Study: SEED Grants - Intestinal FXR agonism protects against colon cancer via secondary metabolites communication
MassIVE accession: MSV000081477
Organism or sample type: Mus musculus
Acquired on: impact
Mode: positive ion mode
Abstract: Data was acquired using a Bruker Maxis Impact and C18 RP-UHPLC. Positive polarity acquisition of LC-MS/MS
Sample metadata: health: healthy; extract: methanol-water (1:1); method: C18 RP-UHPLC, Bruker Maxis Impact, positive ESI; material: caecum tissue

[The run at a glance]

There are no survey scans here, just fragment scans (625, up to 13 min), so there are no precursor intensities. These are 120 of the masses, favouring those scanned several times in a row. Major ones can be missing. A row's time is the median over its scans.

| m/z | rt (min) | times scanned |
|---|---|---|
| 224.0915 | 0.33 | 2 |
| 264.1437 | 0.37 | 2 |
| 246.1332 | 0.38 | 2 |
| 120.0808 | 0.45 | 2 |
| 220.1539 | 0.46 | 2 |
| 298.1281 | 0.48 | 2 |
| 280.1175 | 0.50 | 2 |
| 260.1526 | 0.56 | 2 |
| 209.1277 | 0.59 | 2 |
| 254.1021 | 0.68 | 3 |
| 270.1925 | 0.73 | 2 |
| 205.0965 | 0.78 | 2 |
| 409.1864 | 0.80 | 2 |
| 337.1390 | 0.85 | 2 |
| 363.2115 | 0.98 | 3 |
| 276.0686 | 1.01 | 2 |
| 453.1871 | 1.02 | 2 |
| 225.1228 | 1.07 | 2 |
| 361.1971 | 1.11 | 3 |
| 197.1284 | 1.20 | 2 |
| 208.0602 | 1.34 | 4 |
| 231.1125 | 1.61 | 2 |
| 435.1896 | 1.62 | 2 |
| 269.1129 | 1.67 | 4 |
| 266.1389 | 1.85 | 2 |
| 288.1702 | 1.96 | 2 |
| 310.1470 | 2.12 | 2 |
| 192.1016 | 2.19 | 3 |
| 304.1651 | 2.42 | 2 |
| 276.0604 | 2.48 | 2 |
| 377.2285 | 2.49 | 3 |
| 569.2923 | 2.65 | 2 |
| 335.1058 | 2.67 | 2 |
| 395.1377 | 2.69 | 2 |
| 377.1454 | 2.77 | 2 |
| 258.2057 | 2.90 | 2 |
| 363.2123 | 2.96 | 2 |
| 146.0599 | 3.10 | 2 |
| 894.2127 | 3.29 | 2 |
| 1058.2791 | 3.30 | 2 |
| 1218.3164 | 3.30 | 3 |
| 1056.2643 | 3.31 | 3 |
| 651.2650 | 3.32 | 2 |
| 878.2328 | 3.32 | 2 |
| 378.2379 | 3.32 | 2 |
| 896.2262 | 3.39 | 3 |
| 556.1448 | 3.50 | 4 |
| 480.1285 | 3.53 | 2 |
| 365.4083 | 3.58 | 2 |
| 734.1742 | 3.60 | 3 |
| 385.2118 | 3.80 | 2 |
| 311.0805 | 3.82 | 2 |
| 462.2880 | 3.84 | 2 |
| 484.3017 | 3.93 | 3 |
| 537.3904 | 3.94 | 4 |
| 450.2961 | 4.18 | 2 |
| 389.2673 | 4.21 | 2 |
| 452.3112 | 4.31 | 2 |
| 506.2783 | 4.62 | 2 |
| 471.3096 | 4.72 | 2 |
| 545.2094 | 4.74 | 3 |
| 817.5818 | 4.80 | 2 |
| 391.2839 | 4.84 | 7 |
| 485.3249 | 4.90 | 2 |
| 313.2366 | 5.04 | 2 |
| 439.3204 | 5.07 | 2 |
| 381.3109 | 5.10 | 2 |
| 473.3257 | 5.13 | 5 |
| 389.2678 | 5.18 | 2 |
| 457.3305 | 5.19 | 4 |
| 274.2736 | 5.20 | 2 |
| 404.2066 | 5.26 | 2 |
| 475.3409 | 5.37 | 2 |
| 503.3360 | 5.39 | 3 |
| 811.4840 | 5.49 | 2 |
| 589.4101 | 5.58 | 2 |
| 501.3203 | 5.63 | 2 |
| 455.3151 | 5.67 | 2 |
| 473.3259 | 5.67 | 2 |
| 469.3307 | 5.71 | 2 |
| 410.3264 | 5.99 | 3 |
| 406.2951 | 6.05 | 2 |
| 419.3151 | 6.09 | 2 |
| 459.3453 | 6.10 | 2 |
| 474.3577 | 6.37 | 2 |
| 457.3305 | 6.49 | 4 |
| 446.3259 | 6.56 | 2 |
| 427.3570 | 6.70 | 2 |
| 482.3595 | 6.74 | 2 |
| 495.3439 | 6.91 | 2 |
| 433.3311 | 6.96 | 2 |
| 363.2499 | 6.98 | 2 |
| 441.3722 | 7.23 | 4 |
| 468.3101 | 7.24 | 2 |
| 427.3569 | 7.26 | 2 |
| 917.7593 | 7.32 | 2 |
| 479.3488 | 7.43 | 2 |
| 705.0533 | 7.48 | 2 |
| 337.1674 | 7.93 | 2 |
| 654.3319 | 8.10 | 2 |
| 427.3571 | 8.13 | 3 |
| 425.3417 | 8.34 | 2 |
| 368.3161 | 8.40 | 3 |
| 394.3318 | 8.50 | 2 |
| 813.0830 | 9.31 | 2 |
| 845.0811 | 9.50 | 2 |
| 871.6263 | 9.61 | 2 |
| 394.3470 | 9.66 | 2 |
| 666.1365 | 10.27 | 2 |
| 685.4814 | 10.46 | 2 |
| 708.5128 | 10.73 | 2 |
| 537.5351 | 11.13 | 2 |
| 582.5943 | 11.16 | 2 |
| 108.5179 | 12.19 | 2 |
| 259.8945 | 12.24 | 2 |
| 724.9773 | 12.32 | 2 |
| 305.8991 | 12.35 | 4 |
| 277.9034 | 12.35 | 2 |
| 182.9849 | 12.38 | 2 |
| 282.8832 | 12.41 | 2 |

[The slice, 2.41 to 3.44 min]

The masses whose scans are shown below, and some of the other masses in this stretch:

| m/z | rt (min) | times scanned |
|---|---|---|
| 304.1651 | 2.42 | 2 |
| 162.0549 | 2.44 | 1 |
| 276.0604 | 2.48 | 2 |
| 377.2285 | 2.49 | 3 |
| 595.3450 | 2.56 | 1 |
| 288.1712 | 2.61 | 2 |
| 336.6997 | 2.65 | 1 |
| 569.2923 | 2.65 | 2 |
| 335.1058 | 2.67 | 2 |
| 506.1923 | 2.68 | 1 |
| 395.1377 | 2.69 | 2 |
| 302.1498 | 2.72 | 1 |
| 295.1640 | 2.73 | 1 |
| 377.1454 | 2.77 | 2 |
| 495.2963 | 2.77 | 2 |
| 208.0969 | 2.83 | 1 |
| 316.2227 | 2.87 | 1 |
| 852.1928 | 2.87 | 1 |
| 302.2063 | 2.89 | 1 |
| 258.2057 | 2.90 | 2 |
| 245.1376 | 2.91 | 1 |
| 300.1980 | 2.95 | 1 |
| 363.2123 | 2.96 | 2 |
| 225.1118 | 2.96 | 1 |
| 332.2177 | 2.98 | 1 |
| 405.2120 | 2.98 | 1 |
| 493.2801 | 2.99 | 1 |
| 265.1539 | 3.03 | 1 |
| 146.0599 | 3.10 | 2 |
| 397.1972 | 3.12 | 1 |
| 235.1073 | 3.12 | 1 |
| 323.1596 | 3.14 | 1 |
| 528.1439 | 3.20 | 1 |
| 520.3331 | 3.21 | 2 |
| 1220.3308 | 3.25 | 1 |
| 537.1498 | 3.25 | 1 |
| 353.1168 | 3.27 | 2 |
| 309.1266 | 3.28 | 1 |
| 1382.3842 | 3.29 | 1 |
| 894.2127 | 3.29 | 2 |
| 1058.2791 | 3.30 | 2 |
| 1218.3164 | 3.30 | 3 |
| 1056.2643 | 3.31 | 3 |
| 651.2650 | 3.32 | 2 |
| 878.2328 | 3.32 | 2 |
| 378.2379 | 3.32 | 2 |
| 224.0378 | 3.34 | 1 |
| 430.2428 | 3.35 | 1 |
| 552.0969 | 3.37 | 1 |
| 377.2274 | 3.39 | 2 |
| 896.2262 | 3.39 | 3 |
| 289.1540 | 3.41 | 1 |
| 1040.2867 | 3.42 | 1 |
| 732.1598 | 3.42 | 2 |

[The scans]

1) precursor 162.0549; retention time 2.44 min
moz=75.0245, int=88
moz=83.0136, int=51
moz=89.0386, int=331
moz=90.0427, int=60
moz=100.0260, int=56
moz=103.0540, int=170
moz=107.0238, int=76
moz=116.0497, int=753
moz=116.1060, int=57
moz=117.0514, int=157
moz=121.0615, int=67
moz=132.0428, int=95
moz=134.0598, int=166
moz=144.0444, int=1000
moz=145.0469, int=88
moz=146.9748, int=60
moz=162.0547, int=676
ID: C9H8NO2+; most likely C9H7NO2 as [M+H]+. No structure assigned.
Possible structures for C9H7NO2 [M+H]+ (probability): 0.21 2,4-Quinolinediol, Oc1cc(O)c2ccccc2n1; 0.06 2,8-Quinolinediol, O=c1ccc2cccc(O)c2[nH]1; 0.04 quinoline-2,6-diol, Oc1ccc2nc(O)ccc2c1; 0.04 7-hydroxy-1H-quinolin-2-one, O=c1ccc2ccc(O)cc2[nH]1; 0.65 not listed
Peaks: 162.0547 C9H8NO2+ precursor; 144.0444 C9H6NO+ (H2O lost); 134.0598 C8H8NO+ (CO lost); 116.0497 C8H6N+ (CH2O2 lost); 103.0540 C8H7+ (CHNO2 lost); 89.0386 C7H5+ (C2H3NO2 lost); 83.0136 C4H3O2+ (C5H5N lost)

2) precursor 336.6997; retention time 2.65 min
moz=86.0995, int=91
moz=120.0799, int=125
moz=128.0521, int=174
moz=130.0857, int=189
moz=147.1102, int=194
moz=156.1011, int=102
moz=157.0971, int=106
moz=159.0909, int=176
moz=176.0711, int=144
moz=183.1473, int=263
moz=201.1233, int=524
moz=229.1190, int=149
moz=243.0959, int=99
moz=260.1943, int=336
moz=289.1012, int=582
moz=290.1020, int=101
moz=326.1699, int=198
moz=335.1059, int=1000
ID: Formula: undetermined. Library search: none.

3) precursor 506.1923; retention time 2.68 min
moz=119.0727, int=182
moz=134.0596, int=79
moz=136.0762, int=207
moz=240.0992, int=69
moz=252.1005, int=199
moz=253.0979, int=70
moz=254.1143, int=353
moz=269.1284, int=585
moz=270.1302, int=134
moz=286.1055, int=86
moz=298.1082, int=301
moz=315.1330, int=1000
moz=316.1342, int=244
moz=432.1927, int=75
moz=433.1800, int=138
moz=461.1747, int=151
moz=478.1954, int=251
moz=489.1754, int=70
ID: C27H28N3O7+; most likely C27H27N3O7 as [M+H]+. No structure assigned. Class: Carboxylic acids and derivatives.
Possible structures for C27H27N3O7 [M+H]+ (probability): 0.14 NC1Cc2ccc(O)c(c2)Oc2ccc(cc2)CC(C(=O)O)NC(=O)C(Cc2ccc(O)cc2)NC1=O (in silico); 0.03 NC1Cc2ccc(cc2)Oc2cc(ccc2O)CC(C(=O)O)N=C(O)C(Cc2ccc(O)cc2)N=C1O (in silico); 0.83 not listed
Peaks: 478.1954 C26H28N3O6+ (CO lost); 315.1330 C17H19N2O4+; 269.1284 C16H17N2O2+; 253.0979 C15H13N2O2+; 136.0762 C8H10NO+; 134.0596 C8H8NO+; 119.0727 C8H9N+•

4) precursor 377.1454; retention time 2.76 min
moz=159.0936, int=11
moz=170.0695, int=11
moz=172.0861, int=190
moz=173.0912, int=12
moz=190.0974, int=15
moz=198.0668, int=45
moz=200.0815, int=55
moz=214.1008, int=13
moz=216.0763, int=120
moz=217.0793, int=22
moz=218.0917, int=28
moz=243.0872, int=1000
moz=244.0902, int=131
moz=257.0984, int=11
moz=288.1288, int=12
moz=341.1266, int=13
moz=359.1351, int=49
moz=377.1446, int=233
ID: Level 2: Riboflavin | C17H20N4O6 | [M+H]+ | Cc1cc2nc3c(=O)[nH]c(=O)nc-3n(CC(O)C(O)C(O)CO)c2cc1C Isomers are not excluded.
Peaks: 377.1446 C17H21N4O6+ precursor; 359.1351 C17H19N4O5+ (H2O lost); 243.0872 C12H11N4O2+ (piece *n1c2nc(=O)[nH]c(=O)c-2nc2cc(C)c(C)cc21); 200.0815 C11H10N3O+; 198.0668 C11H8N3O+; 172.0861 C10H10N3+

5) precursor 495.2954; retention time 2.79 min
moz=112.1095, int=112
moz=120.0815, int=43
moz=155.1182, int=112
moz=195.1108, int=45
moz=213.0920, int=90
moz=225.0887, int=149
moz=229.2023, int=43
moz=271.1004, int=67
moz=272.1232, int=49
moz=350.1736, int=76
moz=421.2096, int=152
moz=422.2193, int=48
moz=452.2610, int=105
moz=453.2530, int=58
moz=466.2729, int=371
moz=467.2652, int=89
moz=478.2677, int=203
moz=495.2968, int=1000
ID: Tentative composition C28H39N4O4+. A better scan would help confirm this.

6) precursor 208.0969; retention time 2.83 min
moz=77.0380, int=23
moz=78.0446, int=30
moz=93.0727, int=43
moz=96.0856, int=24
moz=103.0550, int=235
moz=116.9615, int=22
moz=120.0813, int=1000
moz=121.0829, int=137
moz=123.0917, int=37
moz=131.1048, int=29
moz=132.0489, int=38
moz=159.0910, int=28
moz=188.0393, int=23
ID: [M+H]+ of C11H13NO3, probably N-acetylphenylalanine, CC(=O)NC(Cc1ccccc1)C(=O)O. Class: Carboxylic acids and derivatives. A better scan would help confirm this.
Possible structures for C11H13NO3 [M+H]+ (probability): 0.76 N-acetylphenylalanine, CC(=O)NC(Cc1ccccc1)C(=O)O; 0.24 not listed
Peaks: 120.0813 C8H10N+ phenylalanine immonium; 103.0550 C8H7+

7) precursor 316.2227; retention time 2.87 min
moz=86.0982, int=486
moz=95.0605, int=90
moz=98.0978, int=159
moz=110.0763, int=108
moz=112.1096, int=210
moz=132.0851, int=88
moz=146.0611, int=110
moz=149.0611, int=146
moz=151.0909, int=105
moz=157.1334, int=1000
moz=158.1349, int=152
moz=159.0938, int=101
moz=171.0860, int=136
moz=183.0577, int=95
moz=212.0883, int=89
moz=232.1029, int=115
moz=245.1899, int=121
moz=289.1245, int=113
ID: Composition C15H30N3O4+; not identified further. A better scan would help confirm this.

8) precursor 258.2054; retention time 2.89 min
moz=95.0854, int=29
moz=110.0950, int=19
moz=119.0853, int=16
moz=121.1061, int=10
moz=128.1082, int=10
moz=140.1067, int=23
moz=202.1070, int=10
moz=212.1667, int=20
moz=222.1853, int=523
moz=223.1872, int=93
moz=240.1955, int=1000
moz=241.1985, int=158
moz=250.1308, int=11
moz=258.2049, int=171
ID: C14H28NO3+; most likely C14H27NO3 as [M+H]+. No structure assigned.
Possible structures for C14H27NO3 [M+H]+ (probability): 0.21 CC1NC(CCCCCCCC(=O)O)CCC1O; 0.79 not listed
Peaks: 258.2049 C14H28NO3+ precursor; 240.1955 C14H26NO2+ (H2O lost); 222.1853 C14H24NO+ (2 H2O lost)

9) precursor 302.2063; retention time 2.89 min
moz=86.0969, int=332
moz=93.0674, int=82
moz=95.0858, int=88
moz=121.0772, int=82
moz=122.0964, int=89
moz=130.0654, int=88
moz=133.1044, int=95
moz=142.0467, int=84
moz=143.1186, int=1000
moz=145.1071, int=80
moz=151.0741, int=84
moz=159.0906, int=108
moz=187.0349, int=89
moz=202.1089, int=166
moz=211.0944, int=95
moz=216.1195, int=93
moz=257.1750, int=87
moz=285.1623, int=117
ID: C14H28N3O4+; most likely C14H27N3O4 as [M+H]+. No structure assigned. A better scan would help confirm this.
Possible structures for C14H27N3O4 [M+H]+ (probability): 0.16 Gly-Ile-Ile, CCC(C)C(NC(=O)C(NC(=O)CN)C(C)CC)C(=O)O; 0.10 Val-Ala-Ile, CCC(C)C(NC(=O)C(C)NC(=O)C(N)C(C)C)C(=O)O; 0.09 Gly-Leu-Ile, CCC(C)C(NC(=O)C(CC(C)C)NC(=O)CN)C(=O)O; 0.06 Gly-Ile-Leu, CCC(C)C(NC(=O)CN)C(=O)NC(CC(C)C)C(=O)O; 0.04 Ala-Val-Ile, CCC(C)C(NC(=O)C(NC(=O)C(C)N)C(C)C)C(=O)O; 0.55 not listed
Peaks: 159.0906 C10H11N2+; 143.1186 C7H15N2O+; 130.0654 C9H8N+; 122.0964 C8H12N+; 95.0858 C7H11+; 86.0969 C5H12N+

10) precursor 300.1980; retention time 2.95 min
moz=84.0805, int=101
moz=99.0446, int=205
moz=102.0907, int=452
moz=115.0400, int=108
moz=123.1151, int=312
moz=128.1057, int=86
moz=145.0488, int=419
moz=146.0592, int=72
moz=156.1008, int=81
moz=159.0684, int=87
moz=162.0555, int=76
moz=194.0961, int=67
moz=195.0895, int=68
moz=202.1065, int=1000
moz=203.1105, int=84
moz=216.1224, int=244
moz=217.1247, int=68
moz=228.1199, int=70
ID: Likely magnesium adduct ion: MgC12H31NO4Na+.

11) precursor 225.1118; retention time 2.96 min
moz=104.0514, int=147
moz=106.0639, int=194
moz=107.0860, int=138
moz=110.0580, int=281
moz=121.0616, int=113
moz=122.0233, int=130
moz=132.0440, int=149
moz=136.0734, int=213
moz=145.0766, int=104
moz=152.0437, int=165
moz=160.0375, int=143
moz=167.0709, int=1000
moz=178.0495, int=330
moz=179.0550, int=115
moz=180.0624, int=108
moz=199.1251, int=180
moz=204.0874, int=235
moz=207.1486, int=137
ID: Tentative composition C12H17O4+. Some main peaks are unassigned, so the spectrum may be mixed.

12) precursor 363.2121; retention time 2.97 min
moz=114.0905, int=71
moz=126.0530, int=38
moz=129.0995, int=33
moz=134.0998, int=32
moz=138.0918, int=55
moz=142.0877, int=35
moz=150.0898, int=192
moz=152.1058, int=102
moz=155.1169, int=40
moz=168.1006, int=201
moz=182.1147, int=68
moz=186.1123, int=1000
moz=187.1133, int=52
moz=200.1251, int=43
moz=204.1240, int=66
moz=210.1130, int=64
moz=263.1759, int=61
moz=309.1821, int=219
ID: C16H31N2O7+; most likely C16H30N2O7 as [M+H]+. No structure assigned. A better scan would help confirm this.
Peaks: 263.1759 C15H23N2O2+; 186.1123 C9H16NO3+; 155.1169 C8H15N2O+; 138.0918 C8H12NO+; 114.0905 C6H12NO+

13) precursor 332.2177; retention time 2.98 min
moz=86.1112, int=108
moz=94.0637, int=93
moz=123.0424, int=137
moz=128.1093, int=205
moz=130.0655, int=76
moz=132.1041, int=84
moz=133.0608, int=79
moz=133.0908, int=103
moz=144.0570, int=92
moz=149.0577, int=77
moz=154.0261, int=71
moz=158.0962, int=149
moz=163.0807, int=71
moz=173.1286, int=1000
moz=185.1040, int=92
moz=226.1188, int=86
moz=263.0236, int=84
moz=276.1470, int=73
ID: Tentative composition C15H30N3O5+.
Possible structures for C15H29N3O5 [M+H]+ (probability): 0.16 Thr-Val-Leu, CC(C)CC(NC(=O)C(NC(=O)C(N)C(C)O)C(C)C)C(=O)O; 0.08 Ser-Leu-Leu, CC(C)CC(NC(=O)C(CC(C)C)NC(=O)C(N)CO)C(=O)O; 0.07 Ser-Ile-Ile, CCC(C)C(NC(=O)C(NC(=O)C(N)CO)C(C)CC)C(=O)O; 0.03 Ser-Ile-Leu, CCC(C)C(NC(=O)C(N)CO)C(=O)NC(CC(C)C)C(=O)O; 0.03 Ser-Leu-Ile, CCC(C)C(NC(=O)C(CC(C)C)NC(=O)C(N)CO)C(=O)O; 0.63 not listed
Peaks: 173.1286 C8H17N2O2+; 158.0962 C11H12N+; 133.0608 C4H9N2O3+; 130.0655 C9H8N+; 123.0424 C5H5N3O+•

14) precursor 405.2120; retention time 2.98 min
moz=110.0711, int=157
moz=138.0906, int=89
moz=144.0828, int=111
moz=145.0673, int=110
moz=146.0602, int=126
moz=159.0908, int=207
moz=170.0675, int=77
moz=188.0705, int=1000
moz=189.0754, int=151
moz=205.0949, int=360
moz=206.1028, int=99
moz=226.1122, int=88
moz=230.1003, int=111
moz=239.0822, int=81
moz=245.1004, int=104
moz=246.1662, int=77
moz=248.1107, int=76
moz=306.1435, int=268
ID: Tentative composition C20H29N4O5+.
Peaks: 245.1004 C9H15N3O5+•; 230.1003 C8H14N4O4+•; 206.1028 C8H16NO5+; 188.0705 C11H10NO2+; 159.0908 C10H11N2+; 146.0602 C9H8NO+; 138.0906 C8H12NO+; 110.0711 C5H8N3+

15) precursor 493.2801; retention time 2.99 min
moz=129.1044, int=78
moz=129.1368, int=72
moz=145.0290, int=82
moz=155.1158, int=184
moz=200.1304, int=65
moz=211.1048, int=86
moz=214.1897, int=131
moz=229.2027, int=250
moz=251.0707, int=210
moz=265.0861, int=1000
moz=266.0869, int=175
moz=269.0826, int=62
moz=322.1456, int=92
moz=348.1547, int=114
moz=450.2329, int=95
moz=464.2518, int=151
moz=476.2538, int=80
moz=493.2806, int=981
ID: C28H37N4O4+; most likely C28H36N4O4 as [M+H]+. No structure assigned.
Possible structures for C28H36N4O4 [M+H]+ (probability): 0.27 O=C1C2c3cc(ccc3OC2c2ccc(O)cc2)C2CC(O)=NCCCN1CCCCNCCCN2; 0.15 O=C1CC2NCCCNCCCCN(CCCN1)C(=O)C=Cc1ccc(O)c(c1)Oc1ccc2cc1; 0.14 O=C1CC2NCCCNCCCCN(CCCN1)C(=O)C1c3c(cccc32)OC1c1ccc(O)cc1; 0.44 not listed
Peaks: 493.2806 C28H37N4O4+ precursor; 476.2538 C28H34N3O4+ (NH3 lost); 269.0826 C17H9N4+; 265.0861 C17H13O3+; 251.0707 C16H11O3+; 229.2027 C11H25N4O+; 145.0290 C9H5O2+

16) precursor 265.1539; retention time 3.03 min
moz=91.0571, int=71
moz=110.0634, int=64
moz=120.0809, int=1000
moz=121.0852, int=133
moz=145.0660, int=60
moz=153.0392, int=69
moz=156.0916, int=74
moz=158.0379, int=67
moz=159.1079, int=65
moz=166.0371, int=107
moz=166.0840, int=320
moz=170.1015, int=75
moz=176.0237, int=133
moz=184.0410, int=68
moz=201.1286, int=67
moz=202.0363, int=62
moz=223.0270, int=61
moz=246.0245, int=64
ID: C14H21N2O3+; most likely C14H20N2O3 as [M+H]+. No structure assigned. Class: Carboxylic acids and derivatives.
Peaks: 166.0371 C7H6N2O3+•; 120.0809 C8H10N+

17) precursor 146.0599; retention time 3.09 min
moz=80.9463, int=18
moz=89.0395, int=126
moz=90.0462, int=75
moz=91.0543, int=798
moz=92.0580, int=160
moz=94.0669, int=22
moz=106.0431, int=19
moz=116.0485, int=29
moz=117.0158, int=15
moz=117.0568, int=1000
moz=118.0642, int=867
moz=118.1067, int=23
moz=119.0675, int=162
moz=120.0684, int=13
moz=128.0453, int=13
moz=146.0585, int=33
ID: Composition C9H8NO+; not identified further. Class: Indoles and derivatives. A better scan would help confirm this.
Peaks: 146.0585 C9H8NO+ precursor; 118.0642 C8H8N+ (CO lost); 117.0568 C8H7N+•; 91.0543 C7H7+ (C2HNO lost); 89.0395 C7H5+ (C2H3NO lost)

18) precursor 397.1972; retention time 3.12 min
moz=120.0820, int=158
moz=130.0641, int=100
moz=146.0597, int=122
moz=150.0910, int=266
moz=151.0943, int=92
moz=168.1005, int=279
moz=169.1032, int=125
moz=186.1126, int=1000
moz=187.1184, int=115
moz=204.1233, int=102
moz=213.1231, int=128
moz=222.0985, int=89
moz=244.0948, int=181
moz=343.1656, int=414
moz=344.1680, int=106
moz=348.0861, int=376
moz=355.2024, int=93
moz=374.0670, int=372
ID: Losses from the precursor: 3 H2O to 343.1656. Small ions: 150.0910 C9H12NO+. Formula: undetermined. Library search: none.

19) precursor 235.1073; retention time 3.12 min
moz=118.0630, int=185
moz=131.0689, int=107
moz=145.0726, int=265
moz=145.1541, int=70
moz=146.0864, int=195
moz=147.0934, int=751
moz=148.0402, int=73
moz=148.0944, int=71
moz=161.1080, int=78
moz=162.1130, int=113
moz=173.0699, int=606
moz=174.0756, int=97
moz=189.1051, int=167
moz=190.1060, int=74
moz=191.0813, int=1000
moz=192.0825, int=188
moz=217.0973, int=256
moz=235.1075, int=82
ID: Tentative composition C12H15N2O3+. This ion alone may not settle the call.
Peaks: 235.1075 C12H15N2O3+ precursor; 217.0973 C12H13N2O2+ (H2O lost); 191.0813 C10H11N2O2+ (C2H4O lost); 173.0699 C10H9N2O+ (C2H6O2 lost); 161.1080 C10H13N2+ (C2H2O3 lost)

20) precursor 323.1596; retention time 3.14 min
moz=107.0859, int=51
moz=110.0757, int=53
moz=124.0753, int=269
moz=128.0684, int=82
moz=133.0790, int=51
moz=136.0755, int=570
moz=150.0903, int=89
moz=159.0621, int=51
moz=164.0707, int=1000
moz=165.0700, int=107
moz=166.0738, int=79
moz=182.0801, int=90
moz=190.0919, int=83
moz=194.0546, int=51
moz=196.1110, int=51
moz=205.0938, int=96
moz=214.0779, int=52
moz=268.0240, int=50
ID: C16H23N2O5+; most likely C16H22N2O5 as [M+H]+. No structure assigned.
Peaks: 196.1110 C14H14N+; 182.0801 C9H12NO3+; 165.0700 C13H9+; 164.0707 C9H10NO2+; 150.0903 C9H12NO+; 136.0755 C8H10NO+; 124.0753 C7H10NO+; 107.0859 C8H11+

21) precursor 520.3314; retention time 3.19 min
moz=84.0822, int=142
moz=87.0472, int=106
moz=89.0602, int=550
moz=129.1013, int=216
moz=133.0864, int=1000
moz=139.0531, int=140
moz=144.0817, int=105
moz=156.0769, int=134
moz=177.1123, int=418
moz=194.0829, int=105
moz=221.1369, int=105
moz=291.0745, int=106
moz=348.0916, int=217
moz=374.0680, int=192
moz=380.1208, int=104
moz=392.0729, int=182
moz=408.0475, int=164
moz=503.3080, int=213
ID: [M+NH4]+ of C22H46O12, probably undecaethylene glycol, OCCOCCOCCOCCOCCOCCOCCOCCOCCOCCOCCO.

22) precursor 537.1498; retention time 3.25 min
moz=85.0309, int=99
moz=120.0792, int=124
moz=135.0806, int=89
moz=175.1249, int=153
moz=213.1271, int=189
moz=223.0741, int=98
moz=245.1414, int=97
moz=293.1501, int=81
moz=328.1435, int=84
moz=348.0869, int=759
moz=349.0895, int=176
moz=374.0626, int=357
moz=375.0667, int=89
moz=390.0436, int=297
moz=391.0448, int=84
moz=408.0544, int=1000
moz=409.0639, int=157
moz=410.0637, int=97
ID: Small ions: 135.0806 C9H11O+. Formula: undetermined. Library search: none.

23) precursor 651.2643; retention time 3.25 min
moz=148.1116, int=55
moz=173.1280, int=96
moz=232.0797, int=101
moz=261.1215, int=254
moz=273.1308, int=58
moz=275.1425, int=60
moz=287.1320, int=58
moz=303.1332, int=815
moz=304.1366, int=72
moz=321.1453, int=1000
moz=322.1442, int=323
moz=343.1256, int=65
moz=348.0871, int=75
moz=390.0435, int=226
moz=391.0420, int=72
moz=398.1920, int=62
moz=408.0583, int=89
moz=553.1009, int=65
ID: Small ions: 173.1280 C8H17N2O2+, 148.1116 C10H14N+. Formula: undetermined. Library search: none.

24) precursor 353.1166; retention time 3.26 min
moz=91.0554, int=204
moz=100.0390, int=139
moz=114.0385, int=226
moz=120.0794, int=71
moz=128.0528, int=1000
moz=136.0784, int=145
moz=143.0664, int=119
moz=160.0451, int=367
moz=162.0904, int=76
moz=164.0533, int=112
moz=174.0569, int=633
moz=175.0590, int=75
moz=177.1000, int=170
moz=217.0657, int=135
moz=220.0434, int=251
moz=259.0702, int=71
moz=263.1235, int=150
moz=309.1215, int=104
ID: Tentative composition C16H21N2O5S+. A better scan would help confirm this.

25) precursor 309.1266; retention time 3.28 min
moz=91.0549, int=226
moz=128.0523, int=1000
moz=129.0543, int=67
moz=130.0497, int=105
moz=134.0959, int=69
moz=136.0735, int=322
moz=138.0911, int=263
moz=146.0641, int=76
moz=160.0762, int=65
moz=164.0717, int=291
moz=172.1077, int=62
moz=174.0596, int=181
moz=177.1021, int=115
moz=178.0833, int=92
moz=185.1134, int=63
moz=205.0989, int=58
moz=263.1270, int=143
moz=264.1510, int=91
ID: [M+H]+ of C15H20N2O3S, probably benzylpenilloic acid, CC1(C)SC(CNC(=O)Cc2ccccc2)NC1C(=O)O.
Possible structures for C15H20N2O3S [M+H]+ (probability): 0.73 benzylpenilloic acid, CC1(C)SC(CNC(=O)Cc2ccccc2)NC1C(=O)O; 0.27 not listed
Peaks: 177.1021 C10H13N2O+; 160.0762 C10H10NO+; 146.0641 C6H12NOS+; 138.0911 C8H12NO+; 134.0959 C9H12N+; 130.0497 C5H8NO3+; 128.0523 C6H10NS+; 91.0549 C7H7+ benzyl/tropylium

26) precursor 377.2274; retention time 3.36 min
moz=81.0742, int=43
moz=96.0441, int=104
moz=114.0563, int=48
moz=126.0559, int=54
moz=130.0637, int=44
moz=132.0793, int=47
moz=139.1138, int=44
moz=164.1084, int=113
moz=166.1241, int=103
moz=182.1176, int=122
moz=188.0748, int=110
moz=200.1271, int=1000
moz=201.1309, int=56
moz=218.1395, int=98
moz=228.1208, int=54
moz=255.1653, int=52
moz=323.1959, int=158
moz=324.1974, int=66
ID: Losses from the precursor: 3 H2O to 323.1959. Small ions: 96.0441 C5H6NO+. Formula: undetermined. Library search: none.

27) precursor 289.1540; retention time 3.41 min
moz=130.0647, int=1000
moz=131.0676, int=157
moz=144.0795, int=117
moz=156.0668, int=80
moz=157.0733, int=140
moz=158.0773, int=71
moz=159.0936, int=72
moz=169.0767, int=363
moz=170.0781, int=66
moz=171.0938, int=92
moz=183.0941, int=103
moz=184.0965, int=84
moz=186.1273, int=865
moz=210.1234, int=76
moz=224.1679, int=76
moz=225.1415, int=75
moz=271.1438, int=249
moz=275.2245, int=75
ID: C16H21N2O3+; most likely C16H20N2O3 as [M+H]+. No structure assigned.
Peaks: 271.1438 C16H19N2O2+ (H2O lost); 186.1273 C13H16N+; 184.0965 C9H14NO3+; 169.0767 C11H9N2+; 130.0647 C9H8N+

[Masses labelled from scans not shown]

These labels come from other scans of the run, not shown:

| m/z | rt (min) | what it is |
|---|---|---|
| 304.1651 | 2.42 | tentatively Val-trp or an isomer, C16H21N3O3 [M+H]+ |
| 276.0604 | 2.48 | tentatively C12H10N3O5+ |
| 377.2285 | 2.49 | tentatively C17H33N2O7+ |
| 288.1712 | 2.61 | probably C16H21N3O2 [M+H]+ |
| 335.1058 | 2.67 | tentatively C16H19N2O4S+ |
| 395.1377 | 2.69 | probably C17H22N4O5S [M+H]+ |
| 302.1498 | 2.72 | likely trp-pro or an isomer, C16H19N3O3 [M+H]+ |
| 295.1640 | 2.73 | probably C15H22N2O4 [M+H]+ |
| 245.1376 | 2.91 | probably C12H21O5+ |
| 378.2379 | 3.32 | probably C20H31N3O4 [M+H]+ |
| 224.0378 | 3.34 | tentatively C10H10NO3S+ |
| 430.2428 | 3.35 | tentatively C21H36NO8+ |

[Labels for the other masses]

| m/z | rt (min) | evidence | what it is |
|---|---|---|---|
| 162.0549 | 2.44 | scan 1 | probably C9H7NO2 [M+H]+ |
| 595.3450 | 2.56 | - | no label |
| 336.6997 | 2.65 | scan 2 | no label |
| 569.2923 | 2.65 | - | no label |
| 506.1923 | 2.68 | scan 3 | probably C27H27N3O7 [M+H]+ |
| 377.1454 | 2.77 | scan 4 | putatively Riboflavin, C17H20N4O6 [M+H]+ |
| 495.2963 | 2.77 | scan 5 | tentatively C28H39N4O4+ |
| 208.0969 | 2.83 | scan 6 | likely N-acetylphenylalanine, C11H13NO3 [M+H]+ |
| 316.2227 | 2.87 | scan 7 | probably C15H30N3O4+ |
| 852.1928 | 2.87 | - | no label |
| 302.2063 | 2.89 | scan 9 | probably C14H27N3O4 [M+H]+ |
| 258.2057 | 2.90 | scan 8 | probably C14H27NO3 [M+H]+ |
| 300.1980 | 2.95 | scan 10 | probably a magnesium adduct ion |
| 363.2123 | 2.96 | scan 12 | probably C16H30N2O7 [M+H]+ |
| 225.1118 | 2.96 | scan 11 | tentatively C12H17O4+ (the spectrum may be mixed) |
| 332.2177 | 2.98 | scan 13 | tentatively C15H30N3O5+ |
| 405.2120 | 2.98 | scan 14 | tentatively C20H29N4O5+ |
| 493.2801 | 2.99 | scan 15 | probably C28H36N4O4 [M+H]+ |
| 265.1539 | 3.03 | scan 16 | probably C14H20N2O3 [M+H]+ |
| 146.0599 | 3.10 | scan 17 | probably C9H8NO+ |
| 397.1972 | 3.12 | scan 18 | no label |
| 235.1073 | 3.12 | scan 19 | tentatively C12H15N2O3+ |
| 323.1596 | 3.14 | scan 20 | probably C16H22N2O5 [M+H]+ |
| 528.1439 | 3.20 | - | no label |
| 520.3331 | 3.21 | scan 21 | likely undecaethylene glycol, C22H46O12 [M+NH4]+, usually a lab contaminant |
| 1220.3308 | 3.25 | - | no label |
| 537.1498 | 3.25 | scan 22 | no label |
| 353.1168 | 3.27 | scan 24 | tentatively C16H21N2O5S+ |
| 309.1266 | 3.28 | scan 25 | likely benzylpenilloic acid, C15H20N2O3S [M+H]+ |
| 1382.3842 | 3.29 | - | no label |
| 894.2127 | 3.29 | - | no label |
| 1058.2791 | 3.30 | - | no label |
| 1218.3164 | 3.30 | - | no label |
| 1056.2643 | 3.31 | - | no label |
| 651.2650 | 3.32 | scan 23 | no label |
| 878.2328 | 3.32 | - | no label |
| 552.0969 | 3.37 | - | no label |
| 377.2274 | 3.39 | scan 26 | no label |
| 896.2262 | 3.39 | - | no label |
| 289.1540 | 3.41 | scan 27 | probably C16H20N2O3 [M+H]+ |
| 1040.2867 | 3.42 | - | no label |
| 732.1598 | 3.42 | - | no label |